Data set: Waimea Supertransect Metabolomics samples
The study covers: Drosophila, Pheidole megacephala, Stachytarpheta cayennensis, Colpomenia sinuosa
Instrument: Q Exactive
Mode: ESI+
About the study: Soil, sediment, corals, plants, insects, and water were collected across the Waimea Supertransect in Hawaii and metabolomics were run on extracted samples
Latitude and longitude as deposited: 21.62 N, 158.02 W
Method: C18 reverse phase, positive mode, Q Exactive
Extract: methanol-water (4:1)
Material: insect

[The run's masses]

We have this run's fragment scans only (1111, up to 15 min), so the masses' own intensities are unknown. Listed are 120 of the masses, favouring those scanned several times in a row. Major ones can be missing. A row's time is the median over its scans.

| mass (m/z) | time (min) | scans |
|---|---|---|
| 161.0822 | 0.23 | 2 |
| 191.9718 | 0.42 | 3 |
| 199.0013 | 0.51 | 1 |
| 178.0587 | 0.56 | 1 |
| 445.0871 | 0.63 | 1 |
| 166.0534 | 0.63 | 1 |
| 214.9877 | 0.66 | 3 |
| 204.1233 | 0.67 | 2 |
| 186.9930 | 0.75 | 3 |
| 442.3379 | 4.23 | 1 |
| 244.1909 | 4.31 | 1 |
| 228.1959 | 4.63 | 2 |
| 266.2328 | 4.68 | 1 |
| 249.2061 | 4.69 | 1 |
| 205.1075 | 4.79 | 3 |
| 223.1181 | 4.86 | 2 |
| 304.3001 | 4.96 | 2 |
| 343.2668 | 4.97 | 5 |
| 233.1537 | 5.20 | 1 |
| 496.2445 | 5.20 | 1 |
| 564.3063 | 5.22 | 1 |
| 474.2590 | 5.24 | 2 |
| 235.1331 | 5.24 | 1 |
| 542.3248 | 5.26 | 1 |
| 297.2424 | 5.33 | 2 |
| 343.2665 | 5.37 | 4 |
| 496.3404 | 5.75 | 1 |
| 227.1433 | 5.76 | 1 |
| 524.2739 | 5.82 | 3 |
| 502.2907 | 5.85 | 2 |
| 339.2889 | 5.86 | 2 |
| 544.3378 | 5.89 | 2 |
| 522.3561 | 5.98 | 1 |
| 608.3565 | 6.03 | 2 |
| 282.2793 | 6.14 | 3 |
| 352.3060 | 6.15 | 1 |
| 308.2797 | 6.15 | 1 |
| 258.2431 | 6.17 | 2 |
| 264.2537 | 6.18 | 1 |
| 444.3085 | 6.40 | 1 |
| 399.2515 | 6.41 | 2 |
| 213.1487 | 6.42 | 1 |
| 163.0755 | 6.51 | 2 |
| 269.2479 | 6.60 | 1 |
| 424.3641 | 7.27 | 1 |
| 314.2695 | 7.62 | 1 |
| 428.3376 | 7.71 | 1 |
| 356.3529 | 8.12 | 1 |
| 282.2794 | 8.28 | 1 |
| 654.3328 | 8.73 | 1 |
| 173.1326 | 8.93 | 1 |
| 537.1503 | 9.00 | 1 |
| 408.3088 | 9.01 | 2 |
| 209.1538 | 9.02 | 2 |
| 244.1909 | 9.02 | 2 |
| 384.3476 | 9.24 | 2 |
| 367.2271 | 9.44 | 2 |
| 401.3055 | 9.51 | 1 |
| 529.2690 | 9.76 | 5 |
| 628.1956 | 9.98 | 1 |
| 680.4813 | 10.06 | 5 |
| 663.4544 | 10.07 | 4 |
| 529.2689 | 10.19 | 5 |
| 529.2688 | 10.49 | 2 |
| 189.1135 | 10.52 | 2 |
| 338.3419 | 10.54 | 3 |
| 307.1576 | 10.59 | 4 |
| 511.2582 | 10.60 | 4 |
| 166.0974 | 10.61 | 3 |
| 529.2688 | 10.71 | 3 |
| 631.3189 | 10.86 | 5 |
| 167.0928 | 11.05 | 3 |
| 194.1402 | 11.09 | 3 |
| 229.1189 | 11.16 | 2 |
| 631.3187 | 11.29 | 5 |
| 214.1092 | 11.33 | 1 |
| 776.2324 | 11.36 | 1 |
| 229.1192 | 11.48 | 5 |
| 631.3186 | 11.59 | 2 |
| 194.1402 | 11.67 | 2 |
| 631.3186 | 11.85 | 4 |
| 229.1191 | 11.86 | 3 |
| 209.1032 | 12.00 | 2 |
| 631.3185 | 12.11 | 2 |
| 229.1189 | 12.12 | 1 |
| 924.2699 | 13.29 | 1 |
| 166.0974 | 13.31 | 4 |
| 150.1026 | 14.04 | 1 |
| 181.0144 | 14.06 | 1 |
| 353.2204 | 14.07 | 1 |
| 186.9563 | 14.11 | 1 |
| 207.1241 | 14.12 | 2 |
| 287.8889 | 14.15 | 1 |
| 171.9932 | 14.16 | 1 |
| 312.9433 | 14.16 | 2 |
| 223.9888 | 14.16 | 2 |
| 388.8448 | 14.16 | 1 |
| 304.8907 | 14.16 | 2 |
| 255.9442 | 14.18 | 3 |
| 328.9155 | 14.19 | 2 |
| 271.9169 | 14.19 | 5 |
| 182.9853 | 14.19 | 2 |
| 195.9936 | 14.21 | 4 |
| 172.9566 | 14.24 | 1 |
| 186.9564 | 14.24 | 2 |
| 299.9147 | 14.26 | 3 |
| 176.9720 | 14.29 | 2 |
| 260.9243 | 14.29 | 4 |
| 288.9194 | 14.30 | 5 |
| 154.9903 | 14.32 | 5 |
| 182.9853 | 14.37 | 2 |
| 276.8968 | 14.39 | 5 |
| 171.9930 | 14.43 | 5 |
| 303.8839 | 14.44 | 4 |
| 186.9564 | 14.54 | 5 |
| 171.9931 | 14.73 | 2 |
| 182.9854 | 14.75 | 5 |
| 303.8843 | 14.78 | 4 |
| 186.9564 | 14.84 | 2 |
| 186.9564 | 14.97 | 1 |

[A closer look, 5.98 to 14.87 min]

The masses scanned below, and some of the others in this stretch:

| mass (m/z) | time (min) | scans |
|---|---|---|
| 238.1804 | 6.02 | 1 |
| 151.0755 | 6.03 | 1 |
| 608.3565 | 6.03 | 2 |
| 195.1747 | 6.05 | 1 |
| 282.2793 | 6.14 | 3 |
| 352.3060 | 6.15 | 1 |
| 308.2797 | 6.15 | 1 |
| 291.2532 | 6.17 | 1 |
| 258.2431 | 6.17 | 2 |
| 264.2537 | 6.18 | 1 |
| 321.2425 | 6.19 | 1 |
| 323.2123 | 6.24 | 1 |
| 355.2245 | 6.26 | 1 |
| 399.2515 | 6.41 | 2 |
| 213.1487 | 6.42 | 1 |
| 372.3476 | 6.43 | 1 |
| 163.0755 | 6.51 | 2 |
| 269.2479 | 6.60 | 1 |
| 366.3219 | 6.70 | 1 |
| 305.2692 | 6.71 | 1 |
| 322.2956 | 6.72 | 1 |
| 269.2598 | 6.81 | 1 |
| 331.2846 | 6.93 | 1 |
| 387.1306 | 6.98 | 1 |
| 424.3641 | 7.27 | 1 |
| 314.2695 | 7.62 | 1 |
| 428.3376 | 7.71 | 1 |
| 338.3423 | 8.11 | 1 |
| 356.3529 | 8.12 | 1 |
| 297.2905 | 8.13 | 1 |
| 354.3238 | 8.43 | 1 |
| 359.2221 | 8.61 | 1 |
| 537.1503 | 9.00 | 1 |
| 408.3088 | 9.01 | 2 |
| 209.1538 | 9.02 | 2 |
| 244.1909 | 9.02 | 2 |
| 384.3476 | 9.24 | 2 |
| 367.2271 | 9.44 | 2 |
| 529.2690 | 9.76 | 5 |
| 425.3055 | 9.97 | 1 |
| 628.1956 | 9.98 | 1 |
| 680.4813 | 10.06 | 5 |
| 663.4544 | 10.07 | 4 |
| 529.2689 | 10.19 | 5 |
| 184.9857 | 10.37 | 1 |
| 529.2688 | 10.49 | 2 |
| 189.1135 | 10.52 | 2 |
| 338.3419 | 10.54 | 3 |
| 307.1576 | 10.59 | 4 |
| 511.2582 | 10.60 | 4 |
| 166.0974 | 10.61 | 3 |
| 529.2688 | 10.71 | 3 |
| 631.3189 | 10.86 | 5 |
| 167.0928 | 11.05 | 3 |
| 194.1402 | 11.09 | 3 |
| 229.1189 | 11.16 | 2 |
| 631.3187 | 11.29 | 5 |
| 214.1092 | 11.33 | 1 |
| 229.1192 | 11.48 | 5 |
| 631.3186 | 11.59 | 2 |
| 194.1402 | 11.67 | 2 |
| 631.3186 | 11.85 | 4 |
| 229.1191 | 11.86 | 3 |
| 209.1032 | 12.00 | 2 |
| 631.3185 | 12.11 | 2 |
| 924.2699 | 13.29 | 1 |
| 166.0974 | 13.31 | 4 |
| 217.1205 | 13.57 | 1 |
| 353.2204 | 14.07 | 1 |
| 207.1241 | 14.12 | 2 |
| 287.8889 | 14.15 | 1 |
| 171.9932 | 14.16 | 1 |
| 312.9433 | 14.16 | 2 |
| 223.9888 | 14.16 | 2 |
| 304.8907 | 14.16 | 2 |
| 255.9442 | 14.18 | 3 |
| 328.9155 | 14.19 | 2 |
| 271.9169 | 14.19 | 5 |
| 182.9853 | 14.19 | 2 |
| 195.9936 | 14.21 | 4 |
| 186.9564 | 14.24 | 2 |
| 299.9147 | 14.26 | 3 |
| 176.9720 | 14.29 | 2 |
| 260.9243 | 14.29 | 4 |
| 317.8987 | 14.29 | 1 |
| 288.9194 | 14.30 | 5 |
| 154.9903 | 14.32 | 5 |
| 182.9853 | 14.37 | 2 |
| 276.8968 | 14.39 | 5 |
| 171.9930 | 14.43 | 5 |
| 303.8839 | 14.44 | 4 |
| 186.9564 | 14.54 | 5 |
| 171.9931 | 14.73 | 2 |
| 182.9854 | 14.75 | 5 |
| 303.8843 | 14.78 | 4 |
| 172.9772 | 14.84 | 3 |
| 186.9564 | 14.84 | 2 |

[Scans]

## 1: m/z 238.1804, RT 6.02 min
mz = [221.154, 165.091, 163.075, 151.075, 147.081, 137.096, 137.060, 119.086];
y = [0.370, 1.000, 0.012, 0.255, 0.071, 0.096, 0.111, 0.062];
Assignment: Ion formula C14H24NO2+; adduct and structure open. Confidence 1.00.
Annotated peaks:
m/z 221.154 C14H21O2+ (loss of NH3)
m/z 165.091 C10H13O2+ (loss of C4H11N)
m/z 151.075 C9H11O2+ (loss of C5H13N)
m/z 137.096 C9H13O+
m/z 137.060 C8H9O2+
m/z 119.086 C9H11+

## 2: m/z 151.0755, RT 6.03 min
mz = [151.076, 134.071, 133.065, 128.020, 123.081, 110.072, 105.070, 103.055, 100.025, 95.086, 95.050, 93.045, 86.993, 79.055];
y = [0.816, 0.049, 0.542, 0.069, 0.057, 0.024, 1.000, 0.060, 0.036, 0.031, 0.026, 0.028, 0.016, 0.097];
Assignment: Ion formula C9H11O2+; adduct and structure open. Possibly formed in the source. Confidence 1.00.
Annotated peaks:
m/z 151.076 C9H11O2+ (precursor)
m/z 133.065 C9H9O+ (loss of H2O)
m/z 123.081 C8H11O+ (loss of CO)
m/z 105.070 C8H9+ (loss of CH2O2)
m/z 103.055 C8H7+ (loss of CH4O2)
m/z 79.055 C6H7+ (loss of C3H4O2)

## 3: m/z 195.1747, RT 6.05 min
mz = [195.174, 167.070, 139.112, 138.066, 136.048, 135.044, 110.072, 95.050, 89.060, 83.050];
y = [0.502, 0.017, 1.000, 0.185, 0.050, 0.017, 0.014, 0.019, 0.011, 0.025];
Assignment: Ion C13H23O+, likely [M+H]+ of C13H22O; structure open. Confidence 0.88.
Annotated peaks:
m/z 195.174 C13H23O+ (precursor)
m/z 139.112 C9H15O+ (loss of C4H8)

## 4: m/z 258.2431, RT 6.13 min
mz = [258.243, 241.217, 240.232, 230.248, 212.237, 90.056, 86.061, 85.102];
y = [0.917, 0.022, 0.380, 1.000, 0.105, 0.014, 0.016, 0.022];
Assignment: Ion C15H32NO2+, likely [M+H]+ of C15H31NO2; structure open. Confidence 0.94.
Annotated peaks:
m/z 258.243 C15H32NO2+ (precursor)
m/z 240.232 C15H30NO+ (loss of H2O)
m/z 230.248 C14H32NO+ (loss of CO)
m/z 212.237 C14H30N+ (loss of CH2O2)

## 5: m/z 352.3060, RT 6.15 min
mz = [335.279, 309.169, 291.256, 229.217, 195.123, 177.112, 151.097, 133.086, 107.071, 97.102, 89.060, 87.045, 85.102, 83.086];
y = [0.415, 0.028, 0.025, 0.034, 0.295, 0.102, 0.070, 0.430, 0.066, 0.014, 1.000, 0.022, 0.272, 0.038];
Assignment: Ion C18H42NO5+, likely [M+NH4]+ of C18H38O5; structure open. Confidence 0.99.
Annotated peaks:
m/z 195.123 C8H19O5+
m/z 151.097 C6H15O4+
m/z 107.071 C4H11O3+
m/z 85.102 C6H13+
Possible structures for C18H38O5 [M+NH4]+ (probability):
2-[2-[2-(2-decoxyethoxy)ethoxy]ethoxy]ethanol, CCCCCCCCCCOCCOCCOCCOCCO: 0.37
2-[2-[2-[2-(8-methylnonoxy)ethoxy]ethoxy]ethoxy]ethanol, CC(C)CCCCCCCOCCOCCOCCOCCO: 0.05
something else: 0.58

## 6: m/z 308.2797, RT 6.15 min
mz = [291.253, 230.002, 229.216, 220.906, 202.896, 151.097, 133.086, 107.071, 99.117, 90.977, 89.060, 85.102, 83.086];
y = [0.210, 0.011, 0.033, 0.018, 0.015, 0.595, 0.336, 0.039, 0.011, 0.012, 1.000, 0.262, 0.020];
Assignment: [M+NH4]+ of C16H34O4; a weak lead is 2-[2-(2-decoxyethoxy)ethoxy]ethanol, CCCCCCCCCCOCCOCCOCCO or something close to it. Confidence 0.56.
Annotated peaks:
m/z 291.253 C16H35O4+ (loss of NH3)
m/z 151.097 C6H15O4+
m/z 85.102 C6H13+

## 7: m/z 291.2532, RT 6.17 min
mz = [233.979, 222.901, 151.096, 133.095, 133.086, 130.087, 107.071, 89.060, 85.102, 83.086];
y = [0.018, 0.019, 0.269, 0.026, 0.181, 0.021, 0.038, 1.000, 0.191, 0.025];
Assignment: Elutes with scan 6, and together they fit one molecule, C16H34O4, as [M+NH4]+ there and [M+H]+ here. That would make the ion C16H35O4+.
Annotated peaks:
m/z 151.096 C6H15O4+
m/z 85.102 C6H13+

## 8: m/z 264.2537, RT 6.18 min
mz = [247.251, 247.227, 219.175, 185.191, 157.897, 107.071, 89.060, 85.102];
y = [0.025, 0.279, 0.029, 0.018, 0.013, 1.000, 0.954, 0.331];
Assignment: Ion C14H34NO3+, likely [M+NH4]+ of C14H30O3; structure open. Confidence 0.98. Class: Organooxygen compounds.
Annotated peaks:
m/z 247.227 C14H31O3+ (loss of NH3)
m/z 107.071 C4H11O3+
m/z 85.102 C6H13+
Possible structures for C14H30O3 [M+NH4]+ (probability):
2-(2-decoxyethoxy)ethanol, CCCCCCCCCCOCCOCCO: 0.30
2-[2-(8-methylnonoxy)ethoxy]ethanol, CC(C)CCCCCCCOCCOCCO: 0.07
something else: 0.63

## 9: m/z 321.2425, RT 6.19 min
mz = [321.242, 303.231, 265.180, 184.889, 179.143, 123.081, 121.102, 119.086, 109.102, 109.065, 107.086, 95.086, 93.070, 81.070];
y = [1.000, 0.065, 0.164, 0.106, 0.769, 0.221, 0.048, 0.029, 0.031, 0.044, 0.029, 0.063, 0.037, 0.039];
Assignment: Ion formula C20H33O3+; adduct and structure open. Confidence 1.00.
Annotated peaks:
m/z 321.242 C20H33O3+ (precursor)
m/z 179.143 C12H19O+
m/z 123.081 C8H11O+
m/z 121.102 C9H13+
m/z 109.102 C8H13+
m/z 109.065 C7H9O+
m/z 95.086 C7H11+
m/z 93.070 C7H9+
m/z 81.070 C6H9+

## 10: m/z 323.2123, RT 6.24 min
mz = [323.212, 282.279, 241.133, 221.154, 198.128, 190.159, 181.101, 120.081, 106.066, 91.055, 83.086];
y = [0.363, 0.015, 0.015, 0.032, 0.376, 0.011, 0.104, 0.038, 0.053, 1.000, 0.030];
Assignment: Ion C21H27N2O+, likely [M+H]+ of C21H26N2O; structure open. Confidence 0.99.
Annotated peaks:
m/z 323.212 C21H27N2O+ (precursor)
m/z 198.128 C14H16N+
m/z 181.101 C14H13+
m/z 106.066 C7H8N+
m/z 91.055 C7H7+
Possible structures for C21H26N2O [M+H]+ (probability):
3-Cyclohexyl-1,1-dibenzylurea, O=C(NC1CCCCC1)N(Cc1ccccc1)Cc1ccccc1: 0.35
something else: 0.65

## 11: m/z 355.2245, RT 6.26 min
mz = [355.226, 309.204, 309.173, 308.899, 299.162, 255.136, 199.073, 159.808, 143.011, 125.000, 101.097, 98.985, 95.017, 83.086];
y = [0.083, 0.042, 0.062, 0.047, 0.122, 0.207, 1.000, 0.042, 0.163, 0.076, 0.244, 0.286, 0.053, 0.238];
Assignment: Ion C16H36O6P+, likely [M+H]+ of C16H35O6P; structure open. Confidence 0.96. Class: Organic phosphoric acids and derivatives.
Annotated peaks:
m/z 355.226 C16H36O6P+ (precursor)
m/z 299.162 C12H28O6P+ (loss of C4H8)
m/z 199.073 C6H16O5P+
m/z 143.011 C2H8O5P+
m/z 125.000 C2H6O4P+
m/z 101.097 C6H13O+
m/z 98.985 H4O4P+
m/z 83.086 C6H11+
Possible structures for C16H35O6P [M+H]+ (probability):
CCCCOCCOP(=O)(OCCCC)OCCOCCCC (in silico): 0.22
something else: 0.78

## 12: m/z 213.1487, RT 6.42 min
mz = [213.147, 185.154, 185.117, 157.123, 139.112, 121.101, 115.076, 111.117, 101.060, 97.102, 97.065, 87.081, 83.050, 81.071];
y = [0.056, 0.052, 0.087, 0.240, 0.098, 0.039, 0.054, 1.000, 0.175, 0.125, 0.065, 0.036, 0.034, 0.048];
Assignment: Ion formula C12H21O3+; adduct and structure open. Confidence 1.00.
Annotated peaks:
m/z 213.147 C12H21O3+ (precursor)
m/z 185.154 C11H21O2+ (loss of CO)
m/z 157.123 C9H17O2+ (loss of C3H4O)
m/z 139.112 C9H15O+ (loss of C3H6O2)
m/z 115.076 C6H11O2+ (loss of C6H10O)
m/z 111.117 C8H15+
m/z 101.060 C5H9O2+
m/z 97.102 C7H13+
m/z 97.065 C6H9O+
m/z 81.071 C6H9+

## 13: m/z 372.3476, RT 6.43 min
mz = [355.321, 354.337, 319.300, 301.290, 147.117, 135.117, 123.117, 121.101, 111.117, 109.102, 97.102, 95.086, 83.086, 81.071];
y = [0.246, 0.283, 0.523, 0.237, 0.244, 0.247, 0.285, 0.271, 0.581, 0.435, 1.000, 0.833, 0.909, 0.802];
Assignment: Ion formula C22H46NO3+; adduct and structure open. Confidence 1.00.
Annotated peaks:
m/z 355.321 C22H43O3+ (loss of NH3)
m/z 354.337 C22H44NO2+ (loss of H2O)
m/z 319.300 C22H39O+ (loss of 2 H2O + NH3)
m/z 301.290 C22H37+
m/z 147.117 C11H15+
m/z 135.117 C10H15+
m/z 123.117 C9H15+
m/z 121.101 C9H13+
m/z 111.117 C8H15+
m/z 109.102 C8H13+
m/z 97.102 C7H13+
m/z 95.086 C7H11+
m/z 83.086 C6H11+
m/z 81.071 C6H9+

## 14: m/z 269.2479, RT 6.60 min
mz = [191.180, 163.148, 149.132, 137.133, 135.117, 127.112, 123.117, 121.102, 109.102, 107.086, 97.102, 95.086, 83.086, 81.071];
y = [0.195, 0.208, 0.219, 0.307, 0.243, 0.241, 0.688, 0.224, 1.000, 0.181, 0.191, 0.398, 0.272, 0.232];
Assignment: Ion C17H33O2+, likely [M+H]+ of C17H32O2; structure open. Confidence 0.83.
Annotated peaks:
m/z 191.180 C14H23+
m/z 137.133 C10H17+
m/z 135.117 C10H15+
m/z 127.112 C8H15O+
m/z 123.117 C9H15+
m/z 121.102 C9H13+
m/z 109.102 C8H13+
m/z 107.086 C8H11+
m/z 97.102 C7H13+
m/z 95.086 C7H11+
m/z 83.086 C6H11+
m/z 81.071 C6H9+

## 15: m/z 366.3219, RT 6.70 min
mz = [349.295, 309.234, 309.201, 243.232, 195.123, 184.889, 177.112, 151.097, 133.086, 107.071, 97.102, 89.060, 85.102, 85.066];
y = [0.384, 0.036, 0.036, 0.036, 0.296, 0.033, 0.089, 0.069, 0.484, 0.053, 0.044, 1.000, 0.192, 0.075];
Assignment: Ion C19H44NO5+, likely [M+NH4]+ of C19H40O5; structure open. Confidence 0.98.
Annotated peaks:
m/z 349.295 C19H41O5+ (loss of NH3)
m/z 195.123 C8H19O5+
m/z 151.097 C6H15O4+
m/z 107.071 C4H11O3+
m/z 97.102 C7H13+
m/z 85.102 C6H13+
m/z 85.066 C5H9O+
Possible structures for C19H40O5 [M+NH4]+ (probability):
2-[2-[2-(2-undecoxyethoxy)ethoxy]ethoxy]ethanol, CCCCCCCCCCCOCCOCCOCCOCCO: 0.49
something else: 0.51

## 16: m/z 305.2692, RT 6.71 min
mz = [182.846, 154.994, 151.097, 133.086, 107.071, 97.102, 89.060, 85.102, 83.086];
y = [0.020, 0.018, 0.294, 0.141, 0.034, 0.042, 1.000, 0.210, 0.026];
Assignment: Ion formula C17H37O4+; adduct and structure open. Confidence 1.00. Class: Organooxygen compounds.
Annotated peaks:
m/z 151.097 C6H15O4+
m/z 97.102 C7H13+
m/z 85.102 C6H13+

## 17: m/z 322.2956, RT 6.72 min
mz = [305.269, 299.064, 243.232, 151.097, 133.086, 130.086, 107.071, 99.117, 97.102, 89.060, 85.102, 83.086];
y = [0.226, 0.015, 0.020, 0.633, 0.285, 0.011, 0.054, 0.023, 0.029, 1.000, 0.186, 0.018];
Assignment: [M+NH4]+ of C17H36O4; a weak lead is 2-[2-(2-undecoxyethoxy)ethoxy]ethanol, CCCCCCCCCCCOCCOCCOCCO or something close to it. Confidence 0.69.
Annotated peaks:
m/z 305.269 C17H37O4+ (loss of NH3)
m/z 151.097 C6H15O4+
m/z 107.071 C4H11O3+
m/z 85.102 C6H13+

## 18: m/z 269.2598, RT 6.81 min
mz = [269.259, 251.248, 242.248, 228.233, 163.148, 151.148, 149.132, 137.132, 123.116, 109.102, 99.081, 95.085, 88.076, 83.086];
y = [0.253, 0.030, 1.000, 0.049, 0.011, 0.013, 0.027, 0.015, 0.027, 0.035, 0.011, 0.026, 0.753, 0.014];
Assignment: Tentative formulas, best first: C16H33N2O+ 0.77. Top candidate: [M+H]+ of C16H32N2O. Under C16H33N2O+: assigned ions: 242.248 C15H32NO+, 228.233 C14H30NO+, 88.076 C4H10NO+. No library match.

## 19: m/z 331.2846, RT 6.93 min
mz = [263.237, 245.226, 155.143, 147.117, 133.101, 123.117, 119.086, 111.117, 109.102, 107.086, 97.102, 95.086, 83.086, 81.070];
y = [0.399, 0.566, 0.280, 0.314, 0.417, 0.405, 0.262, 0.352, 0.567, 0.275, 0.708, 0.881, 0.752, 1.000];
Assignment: Ion C19H39O4+, likely [M+H]+ of C19H38O4; structure open. Confidence 0.97. Class: Fatty Acyls.
Annotated peaks:
m/z 263.237 C18H31O+
m/z 155.143 C10H19O+
m/z 147.117 C11H15+
m/z 133.101 C10H13+
m/z 123.117 C9H15+
m/z 119.086 C9H11+
m/z 111.117 C8H15+
m/z 109.102 C8H13+
m/z 107.086 C8H11+
m/z 97.102 C7H13+
m/z 95.086 C7H11+
m/z 83.086 C6H11+
m/z 81.070 C6H9+
Possible structures for C19H38O4 [M+H]+ (probability):
methyl 10,18-dihydroxyoctadecanoate, COC(=O)CCCCCCCCC(O)CCCCCCCCO: 0.17
methyl 9,18-dihydroxyoctadecanoate, COC(=O)CCCCCCCC(O)CCCCCCCCCO: 0.16
methyl 9,10-dihydroxyoctadecanoate, CCCCCCCCC(O)C(O)CCCCCCCC(=O)OC: 0.06
something else: 0.61

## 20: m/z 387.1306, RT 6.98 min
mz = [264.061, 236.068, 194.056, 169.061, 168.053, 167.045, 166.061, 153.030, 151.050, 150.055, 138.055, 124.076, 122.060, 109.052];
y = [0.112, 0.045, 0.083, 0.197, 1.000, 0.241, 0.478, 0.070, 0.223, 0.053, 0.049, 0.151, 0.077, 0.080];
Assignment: [M+H]+ of C18H18N4O6; a weak lead is COc1ccc(N=NC(C(C)=O)C(=O)Nc2ccccc2OC)c([N+](=O)[O-])c1 or something close to it. Confidence 0.52.
Annotated peaks:
m/z 236.068 C10H10N3O4+
m/z 194.056 C8H8N3O3+
m/z 169.061 C7H9N2O3+
m/z 168.053 C7H8N2O3+•
m/z 167.045 C7H7N2O3+
m/z 166.061 C7H8N3O2+
m/z 153.030 C6H5N2O3+
m/z 151.050 C7H7N2O2+
m/z 150.055 C8H8NO2+
m/z 138.055 C7H8NO2+
m/z 124.076 C7H10NO+
m/z 122.060 C7H8NO+
Possible structures for C18H18N4O6 [M+H]+ (probability):
COc1ccc(N=NC(C(C)=O)C(=O)Nc2ccccc2OC)c([N+](=O)[O-])c1: 0.33
COc1cc([N+](=O)[O-])ccc1N=NC(C(C)=O)C(=O)Nc1ccccc1OC: 0.23
something else: 0.44

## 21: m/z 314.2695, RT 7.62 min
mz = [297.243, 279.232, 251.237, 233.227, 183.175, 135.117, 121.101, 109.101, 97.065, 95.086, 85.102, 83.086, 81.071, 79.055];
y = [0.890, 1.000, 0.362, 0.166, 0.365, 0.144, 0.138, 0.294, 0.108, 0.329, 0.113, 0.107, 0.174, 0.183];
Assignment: Ion formula C18H36NO3+; adduct and structure open. Confidence 0.99.
Annotated peaks:
m/z 297.243 C18H33O3+ (loss of NH3)
m/z 279.232 C18H31O2+ (loss of H2O + NH3)
m/z 251.237 C17H31O+ (loss of CH5NO2)
m/z 233.227 C17H29+
m/z 183.175 C12H23O+
m/z 135.117 C10H15+
m/z 121.101 C9H13+
m/z 109.101 C8H13+
m/z 97.065 C6H9O+
m/z 95.086 C7H11+
m/z 85.102 C6H13+
m/z 83.086 C6H11+
m/z 81.071 C6H9+
m/z 79.055 C6H7+

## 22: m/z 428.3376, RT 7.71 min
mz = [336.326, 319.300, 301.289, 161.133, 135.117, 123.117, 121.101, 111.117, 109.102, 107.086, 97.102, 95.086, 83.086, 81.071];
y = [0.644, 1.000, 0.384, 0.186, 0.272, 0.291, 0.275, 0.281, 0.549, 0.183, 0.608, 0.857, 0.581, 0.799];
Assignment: Ion formula C24H46NO5+; adduct and structure open. Confidence 0.96.
Annotated peaks:
m/z 319.300 C22H39O+
m/z 161.133 C12H17+
m/z 135.117 C10H15+
m/z 123.117 C9H15+
m/z 121.101 C9H13+
m/z 111.117 C8H15+
m/z 109.102 C8H13+
m/z 107.086 C8H11+
m/z 97.102 C7H13+
m/z 95.086 C7H11+
m/z 83.086 C6H11+
m/z 81.071 C6H9+

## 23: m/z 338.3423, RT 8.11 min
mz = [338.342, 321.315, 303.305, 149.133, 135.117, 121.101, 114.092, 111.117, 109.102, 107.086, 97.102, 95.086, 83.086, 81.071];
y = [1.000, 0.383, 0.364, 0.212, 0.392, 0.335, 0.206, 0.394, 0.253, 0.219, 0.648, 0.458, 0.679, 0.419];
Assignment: Ion formula C22H44NO+; adduct and structure open. Confidence 1.00. Class: Fatty Acyls.
Annotated peaks:
m/z 338.342 C22H44NO+ (precursor)
m/z 149.133 C11H17+
m/z 135.117 C10H15+
m/z 121.101 C9H13+
m/z 114.092 C6H12NO+
m/z 111.117 C8H15+
m/z 109.102 C8H13+
m/z 107.086 C8H11+
m/z 97.102 C7H13+
m/z 95.086 C7H11+
m/z 83.086 C6H11+
m/z 81.071 C6H9+

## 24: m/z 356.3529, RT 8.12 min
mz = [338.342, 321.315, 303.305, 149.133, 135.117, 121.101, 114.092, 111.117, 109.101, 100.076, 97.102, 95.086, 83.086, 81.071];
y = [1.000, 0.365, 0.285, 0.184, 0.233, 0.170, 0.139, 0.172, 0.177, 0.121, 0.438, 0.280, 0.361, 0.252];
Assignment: Ion formula C22H46NO2+; adduct and structure open. Confidence 1.00.
Annotated peaks:
m/z 338.342 C22H44NO+ (loss of H2O)
m/z 321.315 C22H41O+ (loss of H2O + NH3)
m/z 149.133 C11H17+
m/z 135.117 C10H15+
m/z 121.101 C9H13+
m/z 114.092 C6H12NO+
m/z 111.117 C8H15+
m/z 109.101 C8H13+
m/z 100.076 C5H10NO+
m/z 97.102 C7H13+
m/z 95.086 C7H11+
m/z 83.086 C6H11+
m/z 81.071 C6H9+

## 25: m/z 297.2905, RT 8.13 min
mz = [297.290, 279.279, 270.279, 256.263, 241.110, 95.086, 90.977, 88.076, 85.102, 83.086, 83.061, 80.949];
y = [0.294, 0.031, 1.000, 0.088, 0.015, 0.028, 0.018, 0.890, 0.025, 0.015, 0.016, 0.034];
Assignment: Ion formula C18H37N2O+; adduct and structure open. Confidence 0.97.
Annotated peaks:
m/z 297.290 C18H37N2O+ (precursor)
m/z 270.279 C17H36NO+ (loss of HCN)
m/z 88.076 C4H10NO+

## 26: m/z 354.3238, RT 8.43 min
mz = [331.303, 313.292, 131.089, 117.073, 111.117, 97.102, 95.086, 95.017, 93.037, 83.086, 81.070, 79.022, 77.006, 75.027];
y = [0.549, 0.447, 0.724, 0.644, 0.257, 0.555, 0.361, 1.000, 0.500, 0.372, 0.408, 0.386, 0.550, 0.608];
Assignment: By mass alone: 111.117 C8H15+, 97.102 C7H13+, 95.086 C7H11+, 83.086 C6H11+, 81.070 C6H9+. No formula scored well. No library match.

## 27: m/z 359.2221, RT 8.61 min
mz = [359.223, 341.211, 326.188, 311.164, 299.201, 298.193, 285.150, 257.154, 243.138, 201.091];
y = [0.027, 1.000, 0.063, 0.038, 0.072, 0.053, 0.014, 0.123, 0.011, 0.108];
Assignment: Ion C22H31O4+, likely [M+H]+ of C22H30O4; structure open. Confidence 1.00. Class: Benzopyrans.
Annotated peaks:
m/z 359.223 C22H31O4+ (precursor)
m/z 341.211 C22H29O3+ (loss of H2O)
m/z 299.201 C20H27O2+ (loss of C2H4O2)
m/z 257.154 C17H21O2+
m/z 201.091 C13H13O2+
Possible structures for C22H30O4 [M+H]+ (probability):
delta(9)-Tetrahydrocannabinolic acid, CCCCCc1cc2c(c(O)c1C(=O)O)C1C=C(C)CCC1C(C)(C)O2: 0.44
CCCCCc1cc2c(c(O)c1C(=O)O)C1C3C(CCC3(C)O2)C1(C)C: 0.12
CCCCCc1cc2c3c(c1C(=O)O)OC1(C)CCC(C3C1)C(C)(C)O2: 0.08
Thca-b, CCCCCc1cc(O)c2c(c1C(=O)O)OC(C)(C)C1CCC(C)=CC21: 0.06
CCCCc1cc2c(c(O)c1C(=O)O)C1(C)C=C(C)CCC1C(C)(C)O2: 0.06
something else: 0.24

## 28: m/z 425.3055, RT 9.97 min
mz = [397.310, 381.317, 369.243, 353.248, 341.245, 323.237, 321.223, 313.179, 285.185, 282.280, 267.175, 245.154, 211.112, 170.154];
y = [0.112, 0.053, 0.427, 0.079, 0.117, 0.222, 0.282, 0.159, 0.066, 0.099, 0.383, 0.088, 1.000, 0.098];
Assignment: Best ion formula, uncertain: C28H41O3+. Confidence 0.83.
Annotated peaks:
m/z 397.310 C27H41O2+ (loss of CO)
m/z 381.317 C27H41O+ (loss of CO2)
m/z 369.243 C24H33O3+ (loss of C4H8)
m/z 353.248 C24H33O2+ (loss of C4H8O)
m/z 321.223 C23H29O+
m/z 267.175 C19H23O+
m/z 211.112 C15H15O+

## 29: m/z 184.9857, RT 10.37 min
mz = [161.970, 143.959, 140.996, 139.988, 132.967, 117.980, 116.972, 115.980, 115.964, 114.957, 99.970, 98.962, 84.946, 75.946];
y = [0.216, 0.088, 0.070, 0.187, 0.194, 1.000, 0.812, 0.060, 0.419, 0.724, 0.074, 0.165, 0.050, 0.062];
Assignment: Likely inorganic or metal-containing ion. Confidence 0.80.

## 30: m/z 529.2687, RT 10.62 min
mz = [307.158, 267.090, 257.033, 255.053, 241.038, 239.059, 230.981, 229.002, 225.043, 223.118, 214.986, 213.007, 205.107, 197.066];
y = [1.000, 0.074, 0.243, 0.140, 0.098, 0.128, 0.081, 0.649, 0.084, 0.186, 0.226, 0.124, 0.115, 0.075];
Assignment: Tentative formulas, best first: C23H45O11S+ 0.87. Top candidate: [M+H]+ of C23H44O11S. Under C23H45O11S+: assigned ions: 307.158 C14H27O5S+, 267.090 C10H19O6S+, 257.033 C7H13O8S+, 255.053 C8H15O7S+, 241.038 C7H13O7S+, 239.059 C8H15O6S+, 230.981 C4H7O9S+, 229.002 C5H9O8S+, 225.043 C7H13O6S+, 223.118 C9H19O6+, 214.986 C4H7O8S+, 213.007 C5H9O7S+, 205.107 C9H17O5+, 197.066 C6H13O7+. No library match.

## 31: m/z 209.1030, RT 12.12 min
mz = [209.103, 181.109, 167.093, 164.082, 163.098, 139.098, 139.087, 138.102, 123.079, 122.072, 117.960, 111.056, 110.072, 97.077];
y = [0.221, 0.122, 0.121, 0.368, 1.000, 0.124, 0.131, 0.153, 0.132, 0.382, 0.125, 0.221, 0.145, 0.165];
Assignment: Ion C9H13N4O2+, likely [M+H]+ of C9H12N4O2; structure open. Confidence 0.78.
Annotated peaks:
m/z 209.103 C9H13N4O2+ (precursor)
m/z 181.109 C8H13N4O+ (loss of CO)
m/z 167.093 C7H11N4O+ (loss of C2H2O)
m/z 164.082 C8H10N3O+ (loss of CH3NO)
m/z 163.098 C8H11N4+ (loss of CH2O2)
m/z 139.098 C6H11N4+ (loss of C3H2O2)
m/z 139.087 C7H11N2O+ (loss of C2H2N2O)
m/z 138.102 C7H12N3+ (loss of C2HNO2)
m/z 123.079 C6H9N3+•
m/z 122.072 C6H8N3+ (loss of C3H5NO2)
m/z 111.056 C5H7N2O+ (loss of C4H6N2O)
m/z 110.072 C5H8N3+ (loss of C4H5NO2)
m/z 97.077 C5H9N2+

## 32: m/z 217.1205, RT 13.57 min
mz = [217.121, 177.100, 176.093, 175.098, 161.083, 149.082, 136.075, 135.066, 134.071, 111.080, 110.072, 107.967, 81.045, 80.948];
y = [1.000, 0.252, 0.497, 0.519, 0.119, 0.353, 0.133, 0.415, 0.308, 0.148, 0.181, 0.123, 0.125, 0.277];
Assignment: Best ion formula, uncertain: C10H13N6+. Confidence 0.74.
Annotated peaks:
m/z 217.121 C10H13N6+ (precursor)
m/z 176.093 C8H10N5+ (loss of C2H3N)
m/z 175.098 C9H11N4+ (loss of CH2N2)
m/z 161.083 C8H9N4+ (loss of C2H4N2)
m/z 149.082 C7H9N4+ (loss of C3H4N2)
m/z 136.075 C6H8N4+•
m/z 135.066 C6H7N4+ (loss of C4H6N2)
m/z 134.071 C7H8N3+ (loss of C3H5N3)
m/z 110.072 C5H8N3+
m/z 81.045 C4H5N2+

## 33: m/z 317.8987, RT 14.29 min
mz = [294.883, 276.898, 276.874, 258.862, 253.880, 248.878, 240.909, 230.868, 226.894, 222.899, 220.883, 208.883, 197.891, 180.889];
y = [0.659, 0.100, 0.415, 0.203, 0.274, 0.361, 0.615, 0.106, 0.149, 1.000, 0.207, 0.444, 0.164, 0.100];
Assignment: Likely inorganic or metal-containing ion. Confidence 0.80.

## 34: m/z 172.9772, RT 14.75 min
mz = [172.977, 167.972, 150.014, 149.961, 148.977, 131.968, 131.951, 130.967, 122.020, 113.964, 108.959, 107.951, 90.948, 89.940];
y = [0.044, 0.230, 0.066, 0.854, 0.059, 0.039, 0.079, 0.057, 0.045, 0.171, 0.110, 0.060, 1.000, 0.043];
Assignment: Likely inorganic or metal-containing ion. Confidence 0.80.

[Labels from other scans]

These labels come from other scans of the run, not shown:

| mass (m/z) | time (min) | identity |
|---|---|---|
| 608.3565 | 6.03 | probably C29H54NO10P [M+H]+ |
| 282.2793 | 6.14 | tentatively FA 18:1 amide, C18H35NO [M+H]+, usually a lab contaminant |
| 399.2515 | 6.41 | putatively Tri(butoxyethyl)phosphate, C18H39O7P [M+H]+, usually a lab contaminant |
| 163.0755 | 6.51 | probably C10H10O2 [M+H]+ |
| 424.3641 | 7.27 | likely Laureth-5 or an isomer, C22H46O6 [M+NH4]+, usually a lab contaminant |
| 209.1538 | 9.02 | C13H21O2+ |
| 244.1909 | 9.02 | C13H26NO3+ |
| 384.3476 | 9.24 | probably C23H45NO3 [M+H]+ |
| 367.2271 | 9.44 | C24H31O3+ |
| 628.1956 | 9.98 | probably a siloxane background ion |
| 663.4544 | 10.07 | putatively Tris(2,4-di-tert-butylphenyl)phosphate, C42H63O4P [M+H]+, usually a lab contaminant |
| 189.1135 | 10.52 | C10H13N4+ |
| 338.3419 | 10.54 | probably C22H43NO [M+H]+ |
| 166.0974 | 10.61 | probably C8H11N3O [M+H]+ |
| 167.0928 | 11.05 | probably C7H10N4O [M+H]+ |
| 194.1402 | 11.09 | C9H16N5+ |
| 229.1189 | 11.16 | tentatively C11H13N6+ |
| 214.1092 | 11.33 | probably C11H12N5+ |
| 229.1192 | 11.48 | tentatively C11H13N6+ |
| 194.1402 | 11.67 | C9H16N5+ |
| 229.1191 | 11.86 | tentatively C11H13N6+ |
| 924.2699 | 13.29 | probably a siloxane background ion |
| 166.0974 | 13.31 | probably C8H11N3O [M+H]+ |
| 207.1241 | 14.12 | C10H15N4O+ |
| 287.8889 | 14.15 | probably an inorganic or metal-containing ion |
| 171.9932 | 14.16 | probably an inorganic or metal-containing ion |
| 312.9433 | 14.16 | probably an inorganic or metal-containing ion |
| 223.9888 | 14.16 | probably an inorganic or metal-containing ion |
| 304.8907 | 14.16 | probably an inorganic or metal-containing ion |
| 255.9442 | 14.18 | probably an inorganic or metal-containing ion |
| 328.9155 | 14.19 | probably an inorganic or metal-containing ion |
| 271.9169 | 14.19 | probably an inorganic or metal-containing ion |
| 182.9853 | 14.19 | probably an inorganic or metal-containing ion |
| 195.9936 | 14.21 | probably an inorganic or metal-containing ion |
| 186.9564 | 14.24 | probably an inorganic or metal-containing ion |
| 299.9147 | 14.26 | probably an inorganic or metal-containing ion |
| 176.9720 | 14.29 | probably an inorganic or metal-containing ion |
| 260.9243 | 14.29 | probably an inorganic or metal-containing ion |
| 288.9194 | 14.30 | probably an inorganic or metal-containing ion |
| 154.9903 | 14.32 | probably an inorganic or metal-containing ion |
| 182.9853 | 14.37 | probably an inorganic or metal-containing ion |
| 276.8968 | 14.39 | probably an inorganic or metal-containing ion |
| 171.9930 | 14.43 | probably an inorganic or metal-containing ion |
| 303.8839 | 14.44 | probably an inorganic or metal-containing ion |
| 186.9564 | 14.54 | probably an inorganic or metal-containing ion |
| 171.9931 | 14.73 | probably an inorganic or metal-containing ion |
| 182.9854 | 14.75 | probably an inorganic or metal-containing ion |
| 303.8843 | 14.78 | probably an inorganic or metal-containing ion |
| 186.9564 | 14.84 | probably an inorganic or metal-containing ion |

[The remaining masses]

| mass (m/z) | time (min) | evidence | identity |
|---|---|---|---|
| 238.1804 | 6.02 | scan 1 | C14H24NO2+ |
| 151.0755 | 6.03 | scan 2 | C9H11O2+ |
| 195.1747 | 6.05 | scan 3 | probably C13H22O [M+H]+ |
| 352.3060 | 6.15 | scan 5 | probably C18H38O5 [M+NH4]+ |
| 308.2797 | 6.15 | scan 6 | tentatively 2-[2-(2-decoxyethoxy)ethoxy]ethanol or an isomer, C16H34O4 [M+NH4]+, usually a lab contaminant |
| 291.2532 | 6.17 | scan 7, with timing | probably [M+H]+ of the molecule that gives 308.2797 (tentatively 2-[2-(2-decoxyethoxy)ethoxy]ethanol or an isomer), usually a lab contaminant |
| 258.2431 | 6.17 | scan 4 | probably C15H31NO2 [M+H]+ |
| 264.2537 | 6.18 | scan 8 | probably C14H30O3 [M+NH4]+ |
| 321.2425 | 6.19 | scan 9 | C20H33O3+ |
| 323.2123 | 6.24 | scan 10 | probably C21H26N2O [M+H]+ |
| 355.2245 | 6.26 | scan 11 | probably C16H35O6P [M+H]+ |
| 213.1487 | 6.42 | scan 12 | C12H21O3+ |
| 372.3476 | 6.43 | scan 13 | C22H46NO3+ |
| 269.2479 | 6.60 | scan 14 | probably C17H32O2 [M+H]+ |
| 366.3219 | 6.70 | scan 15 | probably C19H40O5 [M+NH4]+ |
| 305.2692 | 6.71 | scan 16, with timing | probably [M+H]+ of the molecule that gives 322.2956 (tentatively 2-[2-(2-undecoxyethoxy)ethoxy]ethanol or an isomer), usually a lab contaminant |
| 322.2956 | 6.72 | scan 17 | tentatively 2-[2-(2-undecoxyethoxy)ethoxy]ethanol or an isomer, C17H36O4 [M+NH4]+, usually a lab contaminant |
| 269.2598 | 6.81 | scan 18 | unlabelled |
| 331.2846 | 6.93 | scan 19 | probably C19H38O4 [M+H]+ |
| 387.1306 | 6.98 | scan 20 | tentatively COc1ccc(N=NC(C(C)=O)C(=O)Nc2ccccc2OC)c([N+](=O)[O-])c1 or an isomer, C18H18N4O6 [M+H]+, usually a lab contaminant |
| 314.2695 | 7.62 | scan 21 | C18H36NO3+ |
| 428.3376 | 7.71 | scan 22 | C24H46NO5+ |
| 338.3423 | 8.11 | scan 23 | C22H44NO+ |
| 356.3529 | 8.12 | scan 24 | C22H46NO2+ |
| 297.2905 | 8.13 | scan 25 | C18H37N2O+ |
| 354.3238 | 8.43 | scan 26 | unlabelled |
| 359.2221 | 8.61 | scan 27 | probably C22H30O4 [M+H]+ |
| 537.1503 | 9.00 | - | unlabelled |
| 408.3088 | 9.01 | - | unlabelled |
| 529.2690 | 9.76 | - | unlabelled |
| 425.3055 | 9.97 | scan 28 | tentatively C28H41O3+ |
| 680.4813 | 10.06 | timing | probably [M+NH4]+ of the molecule that gives 663.4544 (putatively Tris(2,4-di-tert-butylphenyl)phosphate), usually a lab contaminant |
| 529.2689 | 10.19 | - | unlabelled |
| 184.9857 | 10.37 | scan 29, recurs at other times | probably an inorganic or metal-containing ion (perhaps background, or a peak's tail) |
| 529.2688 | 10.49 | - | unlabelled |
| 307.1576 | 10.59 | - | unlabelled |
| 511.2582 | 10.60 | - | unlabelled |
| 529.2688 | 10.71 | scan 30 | unlabelled |
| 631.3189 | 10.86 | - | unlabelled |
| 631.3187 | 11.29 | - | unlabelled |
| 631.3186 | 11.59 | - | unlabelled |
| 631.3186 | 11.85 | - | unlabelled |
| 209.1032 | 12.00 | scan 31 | probably C9H12N4O2 [M+H]+ |
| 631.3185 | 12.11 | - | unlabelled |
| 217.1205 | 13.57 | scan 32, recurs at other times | tentatively C10H13N6+ (perhaps background, or a peak's tail) |
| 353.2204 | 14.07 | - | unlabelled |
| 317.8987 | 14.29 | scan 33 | probably an inorganic or metal-containing ion |
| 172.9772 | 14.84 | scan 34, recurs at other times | probably an inorganic or metal-containing ion (perhaps background, or a peak's tail) |

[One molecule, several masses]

- At 6.15 min, 2 masses probably come from one molecule, tentatively 2-[2-(2-decoxyethoxy)ethoxy]ethanol or an isomer (C16H34O4), usually a lab contaminant: 308.2797 [M+NH4]+ and 291.2532 [M+H]+.
- At 6.72 min, 2 masses probably come from one molecule, tentatively 2-[2-(2-undecoxyethoxy)ethoxy]ethanol or an isomer (C17H36O4), usually a lab contaminant: 322.2956 [M+NH4]+ and 305.2692 [M+H]+.
- At 10.07 min, 2 masses probably come from one molecule, putatively Tris(2,4-di-tert-butylphenyl)phosphate (C42H63O4P), usually a lab contaminant: 663.4544 [M+H]+ and 680.4813 [M+NH4]+.